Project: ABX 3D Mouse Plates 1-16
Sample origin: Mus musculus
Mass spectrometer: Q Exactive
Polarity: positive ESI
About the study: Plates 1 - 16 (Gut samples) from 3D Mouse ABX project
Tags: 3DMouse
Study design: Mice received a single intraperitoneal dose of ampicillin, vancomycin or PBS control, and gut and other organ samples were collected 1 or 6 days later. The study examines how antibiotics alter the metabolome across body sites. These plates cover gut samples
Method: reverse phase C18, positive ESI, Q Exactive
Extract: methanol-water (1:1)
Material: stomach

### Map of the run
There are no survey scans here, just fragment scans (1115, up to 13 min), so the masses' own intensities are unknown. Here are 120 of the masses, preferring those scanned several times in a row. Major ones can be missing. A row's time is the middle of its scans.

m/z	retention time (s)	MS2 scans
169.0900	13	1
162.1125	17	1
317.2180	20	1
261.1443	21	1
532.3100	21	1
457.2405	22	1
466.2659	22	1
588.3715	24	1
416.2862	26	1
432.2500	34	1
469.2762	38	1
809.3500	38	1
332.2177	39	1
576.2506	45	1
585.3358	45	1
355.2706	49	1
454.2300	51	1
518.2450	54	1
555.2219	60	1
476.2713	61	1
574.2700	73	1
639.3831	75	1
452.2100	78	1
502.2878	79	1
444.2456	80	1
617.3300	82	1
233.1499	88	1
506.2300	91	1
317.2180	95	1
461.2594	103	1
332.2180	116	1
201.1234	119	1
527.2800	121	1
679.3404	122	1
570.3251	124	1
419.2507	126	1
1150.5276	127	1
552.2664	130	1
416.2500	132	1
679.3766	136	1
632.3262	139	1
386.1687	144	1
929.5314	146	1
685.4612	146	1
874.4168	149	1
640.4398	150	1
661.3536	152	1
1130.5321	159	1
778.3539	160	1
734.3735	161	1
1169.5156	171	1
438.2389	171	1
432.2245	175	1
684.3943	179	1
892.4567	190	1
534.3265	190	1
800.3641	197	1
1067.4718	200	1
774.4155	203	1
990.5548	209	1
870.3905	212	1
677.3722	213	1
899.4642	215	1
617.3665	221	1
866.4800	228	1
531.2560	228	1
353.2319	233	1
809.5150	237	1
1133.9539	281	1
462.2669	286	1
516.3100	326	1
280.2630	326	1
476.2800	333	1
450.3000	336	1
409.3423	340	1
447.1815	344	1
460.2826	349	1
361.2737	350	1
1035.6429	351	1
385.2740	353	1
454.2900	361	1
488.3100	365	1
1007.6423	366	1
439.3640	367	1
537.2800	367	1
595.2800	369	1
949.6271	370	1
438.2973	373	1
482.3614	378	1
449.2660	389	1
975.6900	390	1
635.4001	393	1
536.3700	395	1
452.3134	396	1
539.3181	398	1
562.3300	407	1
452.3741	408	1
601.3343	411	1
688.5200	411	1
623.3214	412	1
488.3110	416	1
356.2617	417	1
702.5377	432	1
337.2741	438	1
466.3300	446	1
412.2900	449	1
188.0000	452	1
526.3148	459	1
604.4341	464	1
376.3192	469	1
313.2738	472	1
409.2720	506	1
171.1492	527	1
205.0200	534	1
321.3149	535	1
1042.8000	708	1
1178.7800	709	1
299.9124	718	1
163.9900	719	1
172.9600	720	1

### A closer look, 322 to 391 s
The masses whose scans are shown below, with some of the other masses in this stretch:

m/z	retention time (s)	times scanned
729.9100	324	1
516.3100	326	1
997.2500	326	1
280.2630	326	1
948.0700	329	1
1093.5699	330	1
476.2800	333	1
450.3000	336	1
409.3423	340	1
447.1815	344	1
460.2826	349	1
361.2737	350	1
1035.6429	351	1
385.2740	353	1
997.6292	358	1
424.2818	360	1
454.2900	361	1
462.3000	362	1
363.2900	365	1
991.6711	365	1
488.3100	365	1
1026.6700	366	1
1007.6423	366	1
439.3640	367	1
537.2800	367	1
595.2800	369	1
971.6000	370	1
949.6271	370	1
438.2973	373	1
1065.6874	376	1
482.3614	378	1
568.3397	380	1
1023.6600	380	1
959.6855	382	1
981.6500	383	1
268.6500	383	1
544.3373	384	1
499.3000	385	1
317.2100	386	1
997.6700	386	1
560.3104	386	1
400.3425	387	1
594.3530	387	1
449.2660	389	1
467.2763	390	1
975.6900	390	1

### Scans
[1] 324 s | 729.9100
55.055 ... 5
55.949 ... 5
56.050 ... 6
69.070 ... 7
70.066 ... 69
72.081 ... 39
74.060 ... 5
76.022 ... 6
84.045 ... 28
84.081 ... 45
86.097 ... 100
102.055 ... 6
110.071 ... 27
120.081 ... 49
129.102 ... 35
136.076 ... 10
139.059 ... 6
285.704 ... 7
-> By mass alone: 136.076 C8H10NO+, 120.081 C8H10N+, 110.071 C5H8N3+, 102.055 C4H8NO2+, 86.097 C5H12N+, 84.081 C5H10N+, 84.045 C4H6NO+, 74.060 C3H8NO+, 72.081 C4H10N+, 70.066 C4H8N+, 69.070 C5H9+, 56.050 C3H6N+, 55.055 C4H7+.

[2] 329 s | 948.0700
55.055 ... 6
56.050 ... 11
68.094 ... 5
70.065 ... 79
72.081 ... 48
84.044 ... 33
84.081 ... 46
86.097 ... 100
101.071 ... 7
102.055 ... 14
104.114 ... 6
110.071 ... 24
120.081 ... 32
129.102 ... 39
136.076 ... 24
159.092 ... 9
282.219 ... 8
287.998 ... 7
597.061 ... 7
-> By mass alone: 159.092 C10H11N2+, 136.076 C8H10NO+, 120.081 C8H10N+, 110.071 C5H8N3+, 102.055 C4H8NO2+, 101.071 C4H9N2O+, 86.097 C5H12N+, 84.081 C5H10N+, 84.044 C4H6NO+, 72.081 C4H10N+, 70.065 C4H8N+, 56.050 C3H6N+, 55.055 C4H7+.

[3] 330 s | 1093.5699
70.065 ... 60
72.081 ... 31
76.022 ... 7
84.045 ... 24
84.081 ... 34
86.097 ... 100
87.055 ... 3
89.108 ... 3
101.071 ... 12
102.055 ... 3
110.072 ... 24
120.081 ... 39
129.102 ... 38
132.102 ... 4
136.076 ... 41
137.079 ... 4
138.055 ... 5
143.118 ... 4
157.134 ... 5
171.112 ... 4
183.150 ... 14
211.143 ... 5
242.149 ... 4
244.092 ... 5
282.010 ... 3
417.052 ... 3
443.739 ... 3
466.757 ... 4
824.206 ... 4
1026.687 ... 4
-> By mass alone: 157.134 C8H17N2O+, 138.055 C7H8NO2+, 120.081 C8H10N+, 101.071 C4H9N2O+, 86.097 C5H12N+, 84.081 C5H10N+, 84.045 C4H6NO+, 72.081 C4H10N+, 70.065 C4H8N+.

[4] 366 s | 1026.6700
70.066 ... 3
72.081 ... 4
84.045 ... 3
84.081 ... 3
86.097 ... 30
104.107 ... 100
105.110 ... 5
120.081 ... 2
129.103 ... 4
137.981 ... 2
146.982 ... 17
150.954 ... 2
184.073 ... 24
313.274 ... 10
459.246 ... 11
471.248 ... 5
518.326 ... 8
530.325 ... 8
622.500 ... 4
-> By mass alone: 104.107 C5H14NO+, 86.097 C5H12N+.

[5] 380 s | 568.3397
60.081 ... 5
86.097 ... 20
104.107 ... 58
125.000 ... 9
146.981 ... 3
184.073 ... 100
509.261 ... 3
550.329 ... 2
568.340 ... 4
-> A weak lead: LPC 22:6, C30H50NO7P, [M+H]+.
Assigned peaks: 568.340: C30H51NO7P+ precursor | 184.073: C5H15NO4P+ | 125.000: C2H6O4P+ | 104.107: C5H14NO+ | 86.097: C5H12N+ | 60.081: C3H10N+

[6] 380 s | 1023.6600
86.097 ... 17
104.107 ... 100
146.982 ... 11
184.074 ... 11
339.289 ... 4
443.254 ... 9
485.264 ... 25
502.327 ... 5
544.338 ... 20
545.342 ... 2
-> By mass alone: 104.107 C5H14NO+, 86.097 C5H12N+.

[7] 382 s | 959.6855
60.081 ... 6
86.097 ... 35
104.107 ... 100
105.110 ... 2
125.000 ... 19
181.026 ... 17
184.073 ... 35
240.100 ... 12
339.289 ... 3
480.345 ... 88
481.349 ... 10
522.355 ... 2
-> Ion formula probably C48H101N2O12P2+.
Assigned peaks: 240.100: C8H19NO5P+ | 184.073: C5H15NO4P+ | 181.026: C5H10O5P+ | 125.000: C2H6O4P+ | 104.107: C5H14NO+ | 86.097: C5H12N+ | 60.081: C3H10N+

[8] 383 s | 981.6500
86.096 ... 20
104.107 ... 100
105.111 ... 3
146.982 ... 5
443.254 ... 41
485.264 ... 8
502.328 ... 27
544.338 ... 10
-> By mass alone: 104.107 C5H14NO+, 86.096 C5H12N+.

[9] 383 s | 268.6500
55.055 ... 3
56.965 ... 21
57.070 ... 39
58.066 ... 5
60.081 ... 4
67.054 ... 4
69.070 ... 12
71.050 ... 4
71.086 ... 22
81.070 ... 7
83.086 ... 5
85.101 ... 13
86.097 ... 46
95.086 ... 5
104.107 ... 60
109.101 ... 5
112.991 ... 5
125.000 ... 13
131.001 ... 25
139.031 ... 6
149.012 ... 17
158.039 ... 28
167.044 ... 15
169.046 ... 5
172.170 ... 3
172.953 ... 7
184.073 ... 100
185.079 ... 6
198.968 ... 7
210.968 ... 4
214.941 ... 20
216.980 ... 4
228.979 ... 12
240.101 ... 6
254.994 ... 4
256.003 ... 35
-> By mass alone: 57.070 C4H9+.

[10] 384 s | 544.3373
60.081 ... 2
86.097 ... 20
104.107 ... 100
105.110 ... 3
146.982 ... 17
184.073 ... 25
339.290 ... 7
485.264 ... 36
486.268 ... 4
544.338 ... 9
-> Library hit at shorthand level: LPC 18:1 | C26H52NO7P | [M+Na]+. The chain is known only by its carbons and double bonds. (lysophosphatidylcholine).
Assigned peaks: 544.338: C26H52NNaO7P+ precursor | 485.264: C23H43NaO7P+ (loss of C3H9N) | 339.290: C21H39O3+ | 146.982: C2H5NaO4P+ | 104.107: C5H14NO+ | 86.097: C5H12N+

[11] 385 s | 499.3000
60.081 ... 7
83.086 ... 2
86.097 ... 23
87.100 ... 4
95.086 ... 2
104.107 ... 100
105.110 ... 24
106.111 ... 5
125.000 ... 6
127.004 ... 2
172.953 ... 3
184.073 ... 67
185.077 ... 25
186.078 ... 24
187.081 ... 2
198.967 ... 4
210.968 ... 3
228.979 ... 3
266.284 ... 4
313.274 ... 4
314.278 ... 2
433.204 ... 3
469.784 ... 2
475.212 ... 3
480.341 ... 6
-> By mass alone: 104.107 C5H14NO+, 86.097 C5H12N+, 60.081 C3H10N+.

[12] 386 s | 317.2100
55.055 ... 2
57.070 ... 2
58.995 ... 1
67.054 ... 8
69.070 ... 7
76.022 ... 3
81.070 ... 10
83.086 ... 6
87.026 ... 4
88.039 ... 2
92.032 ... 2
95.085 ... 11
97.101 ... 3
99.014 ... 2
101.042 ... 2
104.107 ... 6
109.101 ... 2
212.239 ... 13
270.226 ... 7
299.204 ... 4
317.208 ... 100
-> Ion formula probably C18H30NaO3+. Another ion of the same compound would help confirm this.
Assigned peaks: 317.208: C18H30NaO3+ precursor | 109.101: C8H13+ | 97.101: C7H13+ | 95.085: C7H11+ | 83.086: C6H11+ | 81.070: C6H9+ | 69.070: C5H9+ | 67.054: C5H7+ | 57.070: C4H9+ | 55.055: C4H7+

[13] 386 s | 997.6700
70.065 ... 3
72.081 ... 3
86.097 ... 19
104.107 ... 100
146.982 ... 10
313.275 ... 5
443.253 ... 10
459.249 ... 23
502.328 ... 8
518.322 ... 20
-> By mass alone: 104.107 C5H14NO+, 86.097 C5H12N+.

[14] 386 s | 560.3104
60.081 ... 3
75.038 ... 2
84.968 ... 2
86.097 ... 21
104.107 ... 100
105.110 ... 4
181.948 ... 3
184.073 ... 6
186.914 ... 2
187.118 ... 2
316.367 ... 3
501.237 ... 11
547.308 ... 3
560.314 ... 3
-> Appears at about the same time as scan 10, and together they fit one molecule, C26H52NO7P, as [M+Na]+ there and [M+K]+ here. Likely the lipid LPC 18:1 (C26H52NO7P, [M+K]+).
Assigned peaks: 560.314: C26H52KNO7P+ precursor | 501.237: C23H43KO7P+ (loss of C3H9N) | 104.107: C5H14NO+ | 86.097: C5H12N+

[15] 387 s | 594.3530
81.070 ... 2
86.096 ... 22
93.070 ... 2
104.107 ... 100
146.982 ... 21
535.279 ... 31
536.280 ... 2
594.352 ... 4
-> A weak lead: LPC 22:4, C30H54NO7P, [M+Na]+.
Assigned peaks: 594.352: C30H54NNaO7P+ precursor | 535.279: C27H45NaO7P+ (loss of C3H9N) | 146.982: C2H5NaO4P+ | 104.107: C5H14NO+ | 86.096: C5H12N+

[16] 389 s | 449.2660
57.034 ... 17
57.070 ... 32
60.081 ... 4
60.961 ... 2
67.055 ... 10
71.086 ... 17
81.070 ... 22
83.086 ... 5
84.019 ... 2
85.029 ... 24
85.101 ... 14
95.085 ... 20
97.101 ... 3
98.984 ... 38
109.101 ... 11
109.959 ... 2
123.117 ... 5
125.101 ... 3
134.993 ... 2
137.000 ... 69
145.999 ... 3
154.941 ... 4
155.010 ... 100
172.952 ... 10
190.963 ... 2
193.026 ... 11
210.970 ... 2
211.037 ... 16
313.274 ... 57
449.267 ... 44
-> Ion formula probably C22H42O7P+. Another ion of the same compound would help confirm this.
Assigned peaks: 449.267: C22H42O7P+ precursor | 313.274: C19H37O3+ (loss of C3H5O4P) | 211.037: C6H12O6P+ | 193.026: C6H10O5P+ | 155.010: C3H8O5P+ | 137.000: C3H6O4P+ | 123.117: C9H15+ | 109.101: C8H13+ | 98.984: H4O4P+ | 95.085: C7H11+ | 85.101: C6H13+ | 85.029: C4H5O2+ | 83.086: C6H11+ | 81.070: C6H9+ | 71.086: C5H11+ | 67.055: C5H7+ | 57.070: C4H9+ | 57.034: C3H5O+

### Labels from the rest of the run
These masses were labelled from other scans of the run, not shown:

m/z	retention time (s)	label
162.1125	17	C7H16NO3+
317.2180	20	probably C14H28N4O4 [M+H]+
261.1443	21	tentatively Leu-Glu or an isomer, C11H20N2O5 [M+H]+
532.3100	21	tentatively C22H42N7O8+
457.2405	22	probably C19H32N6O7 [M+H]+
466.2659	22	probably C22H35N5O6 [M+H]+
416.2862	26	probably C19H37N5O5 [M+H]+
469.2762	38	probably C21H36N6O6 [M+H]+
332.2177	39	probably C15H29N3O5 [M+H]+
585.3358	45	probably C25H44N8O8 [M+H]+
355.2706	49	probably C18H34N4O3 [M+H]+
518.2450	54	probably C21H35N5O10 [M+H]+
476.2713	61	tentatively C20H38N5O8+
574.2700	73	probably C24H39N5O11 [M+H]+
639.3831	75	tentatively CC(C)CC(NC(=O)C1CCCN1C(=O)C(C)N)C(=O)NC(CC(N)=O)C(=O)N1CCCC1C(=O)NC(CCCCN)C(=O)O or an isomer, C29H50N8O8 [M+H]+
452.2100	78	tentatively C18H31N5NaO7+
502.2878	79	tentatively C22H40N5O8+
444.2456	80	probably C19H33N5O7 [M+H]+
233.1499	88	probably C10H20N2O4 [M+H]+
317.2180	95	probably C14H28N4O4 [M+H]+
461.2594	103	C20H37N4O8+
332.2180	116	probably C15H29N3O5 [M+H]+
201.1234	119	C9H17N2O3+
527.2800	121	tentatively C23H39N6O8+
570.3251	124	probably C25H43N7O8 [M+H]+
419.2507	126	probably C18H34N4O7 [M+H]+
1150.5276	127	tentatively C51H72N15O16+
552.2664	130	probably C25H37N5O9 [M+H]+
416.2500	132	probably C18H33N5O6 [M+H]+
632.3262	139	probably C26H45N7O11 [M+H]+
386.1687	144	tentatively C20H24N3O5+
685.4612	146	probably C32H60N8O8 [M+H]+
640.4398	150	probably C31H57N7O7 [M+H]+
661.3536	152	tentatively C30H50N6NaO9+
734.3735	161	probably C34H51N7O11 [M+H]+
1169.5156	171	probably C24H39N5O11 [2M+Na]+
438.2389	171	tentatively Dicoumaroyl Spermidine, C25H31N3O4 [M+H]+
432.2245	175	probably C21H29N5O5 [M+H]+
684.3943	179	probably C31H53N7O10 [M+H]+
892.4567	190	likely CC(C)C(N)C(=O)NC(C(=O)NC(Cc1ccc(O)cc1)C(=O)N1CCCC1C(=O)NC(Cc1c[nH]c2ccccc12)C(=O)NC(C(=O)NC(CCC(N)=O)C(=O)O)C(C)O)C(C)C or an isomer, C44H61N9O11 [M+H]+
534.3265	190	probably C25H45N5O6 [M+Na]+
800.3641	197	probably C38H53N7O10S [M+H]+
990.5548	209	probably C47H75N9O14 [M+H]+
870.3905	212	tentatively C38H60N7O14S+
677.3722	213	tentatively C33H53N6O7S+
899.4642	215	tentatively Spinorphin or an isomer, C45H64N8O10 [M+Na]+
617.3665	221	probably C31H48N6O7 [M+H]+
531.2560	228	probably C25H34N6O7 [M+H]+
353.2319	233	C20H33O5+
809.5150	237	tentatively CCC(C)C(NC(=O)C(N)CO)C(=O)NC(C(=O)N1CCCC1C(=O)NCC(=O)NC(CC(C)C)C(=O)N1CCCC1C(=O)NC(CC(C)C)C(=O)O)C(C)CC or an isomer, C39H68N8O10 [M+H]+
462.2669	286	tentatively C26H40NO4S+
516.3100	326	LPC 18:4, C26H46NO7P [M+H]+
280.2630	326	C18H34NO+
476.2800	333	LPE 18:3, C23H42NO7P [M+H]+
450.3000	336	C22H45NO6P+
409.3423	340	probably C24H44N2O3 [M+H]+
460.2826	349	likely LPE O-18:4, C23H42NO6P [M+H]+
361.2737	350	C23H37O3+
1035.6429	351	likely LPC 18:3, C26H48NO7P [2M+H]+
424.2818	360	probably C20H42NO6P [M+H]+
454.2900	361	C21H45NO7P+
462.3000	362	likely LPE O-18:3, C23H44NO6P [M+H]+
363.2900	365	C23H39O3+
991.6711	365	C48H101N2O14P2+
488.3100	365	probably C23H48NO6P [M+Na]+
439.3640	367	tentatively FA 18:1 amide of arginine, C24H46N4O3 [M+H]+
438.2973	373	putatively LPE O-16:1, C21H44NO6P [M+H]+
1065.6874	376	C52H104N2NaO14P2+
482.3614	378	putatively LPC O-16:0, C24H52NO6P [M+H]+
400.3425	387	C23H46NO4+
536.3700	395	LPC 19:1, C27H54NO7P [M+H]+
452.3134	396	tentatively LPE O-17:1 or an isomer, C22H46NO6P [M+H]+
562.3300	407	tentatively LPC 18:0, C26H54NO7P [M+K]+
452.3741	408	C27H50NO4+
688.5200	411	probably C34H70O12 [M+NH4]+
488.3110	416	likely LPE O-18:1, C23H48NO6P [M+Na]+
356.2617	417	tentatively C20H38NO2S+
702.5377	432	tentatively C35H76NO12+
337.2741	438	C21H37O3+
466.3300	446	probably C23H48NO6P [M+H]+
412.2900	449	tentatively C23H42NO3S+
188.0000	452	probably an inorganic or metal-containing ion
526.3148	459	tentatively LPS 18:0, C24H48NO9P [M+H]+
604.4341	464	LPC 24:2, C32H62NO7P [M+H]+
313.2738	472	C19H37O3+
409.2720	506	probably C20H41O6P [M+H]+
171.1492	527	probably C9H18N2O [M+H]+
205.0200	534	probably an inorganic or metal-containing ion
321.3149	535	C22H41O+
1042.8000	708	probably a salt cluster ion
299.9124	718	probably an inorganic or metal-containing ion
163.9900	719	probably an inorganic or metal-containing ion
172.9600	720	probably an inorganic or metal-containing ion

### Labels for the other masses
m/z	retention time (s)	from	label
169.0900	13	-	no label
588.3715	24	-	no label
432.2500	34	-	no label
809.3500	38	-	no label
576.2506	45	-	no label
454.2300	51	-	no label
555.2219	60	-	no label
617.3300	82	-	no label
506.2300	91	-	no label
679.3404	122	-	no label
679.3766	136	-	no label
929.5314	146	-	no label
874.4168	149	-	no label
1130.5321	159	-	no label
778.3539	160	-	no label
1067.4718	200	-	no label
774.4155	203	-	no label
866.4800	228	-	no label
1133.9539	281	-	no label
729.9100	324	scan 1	no label
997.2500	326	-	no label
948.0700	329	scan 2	no label
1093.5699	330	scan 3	no label
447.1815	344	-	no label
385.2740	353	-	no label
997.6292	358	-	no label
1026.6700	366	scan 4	no label
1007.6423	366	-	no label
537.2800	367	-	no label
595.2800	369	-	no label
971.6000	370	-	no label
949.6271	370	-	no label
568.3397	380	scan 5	tentatively LPC 22:6, C30H50NO7P [M+H]+
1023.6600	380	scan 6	no label
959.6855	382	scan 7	tentatively C48H101N2O12P2+
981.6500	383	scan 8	no label
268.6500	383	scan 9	no label
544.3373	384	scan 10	putatively LPC 18:1, C26H52NO7P [M+Na]+
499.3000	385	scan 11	no label
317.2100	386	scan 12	tentatively C18H30NaO3+
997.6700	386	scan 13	no label
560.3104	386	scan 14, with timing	probably [M+K]+ of the molecule that gives 544.3373 (putatively LPC 18:1)
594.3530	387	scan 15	tentatively LPC 22:4, C30H54NO7P [M+Na]+
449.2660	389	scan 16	tentatively C22H42O7P+
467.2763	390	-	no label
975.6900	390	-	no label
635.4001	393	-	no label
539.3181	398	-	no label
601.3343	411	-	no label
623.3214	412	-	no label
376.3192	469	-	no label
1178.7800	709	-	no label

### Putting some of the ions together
- At 384 s, 2 masses probably come from one molecule, putatively LPC 18:1 (C26H52NO7P): 544.3373 [M+Na]+ and 560.3104 [M+K]+.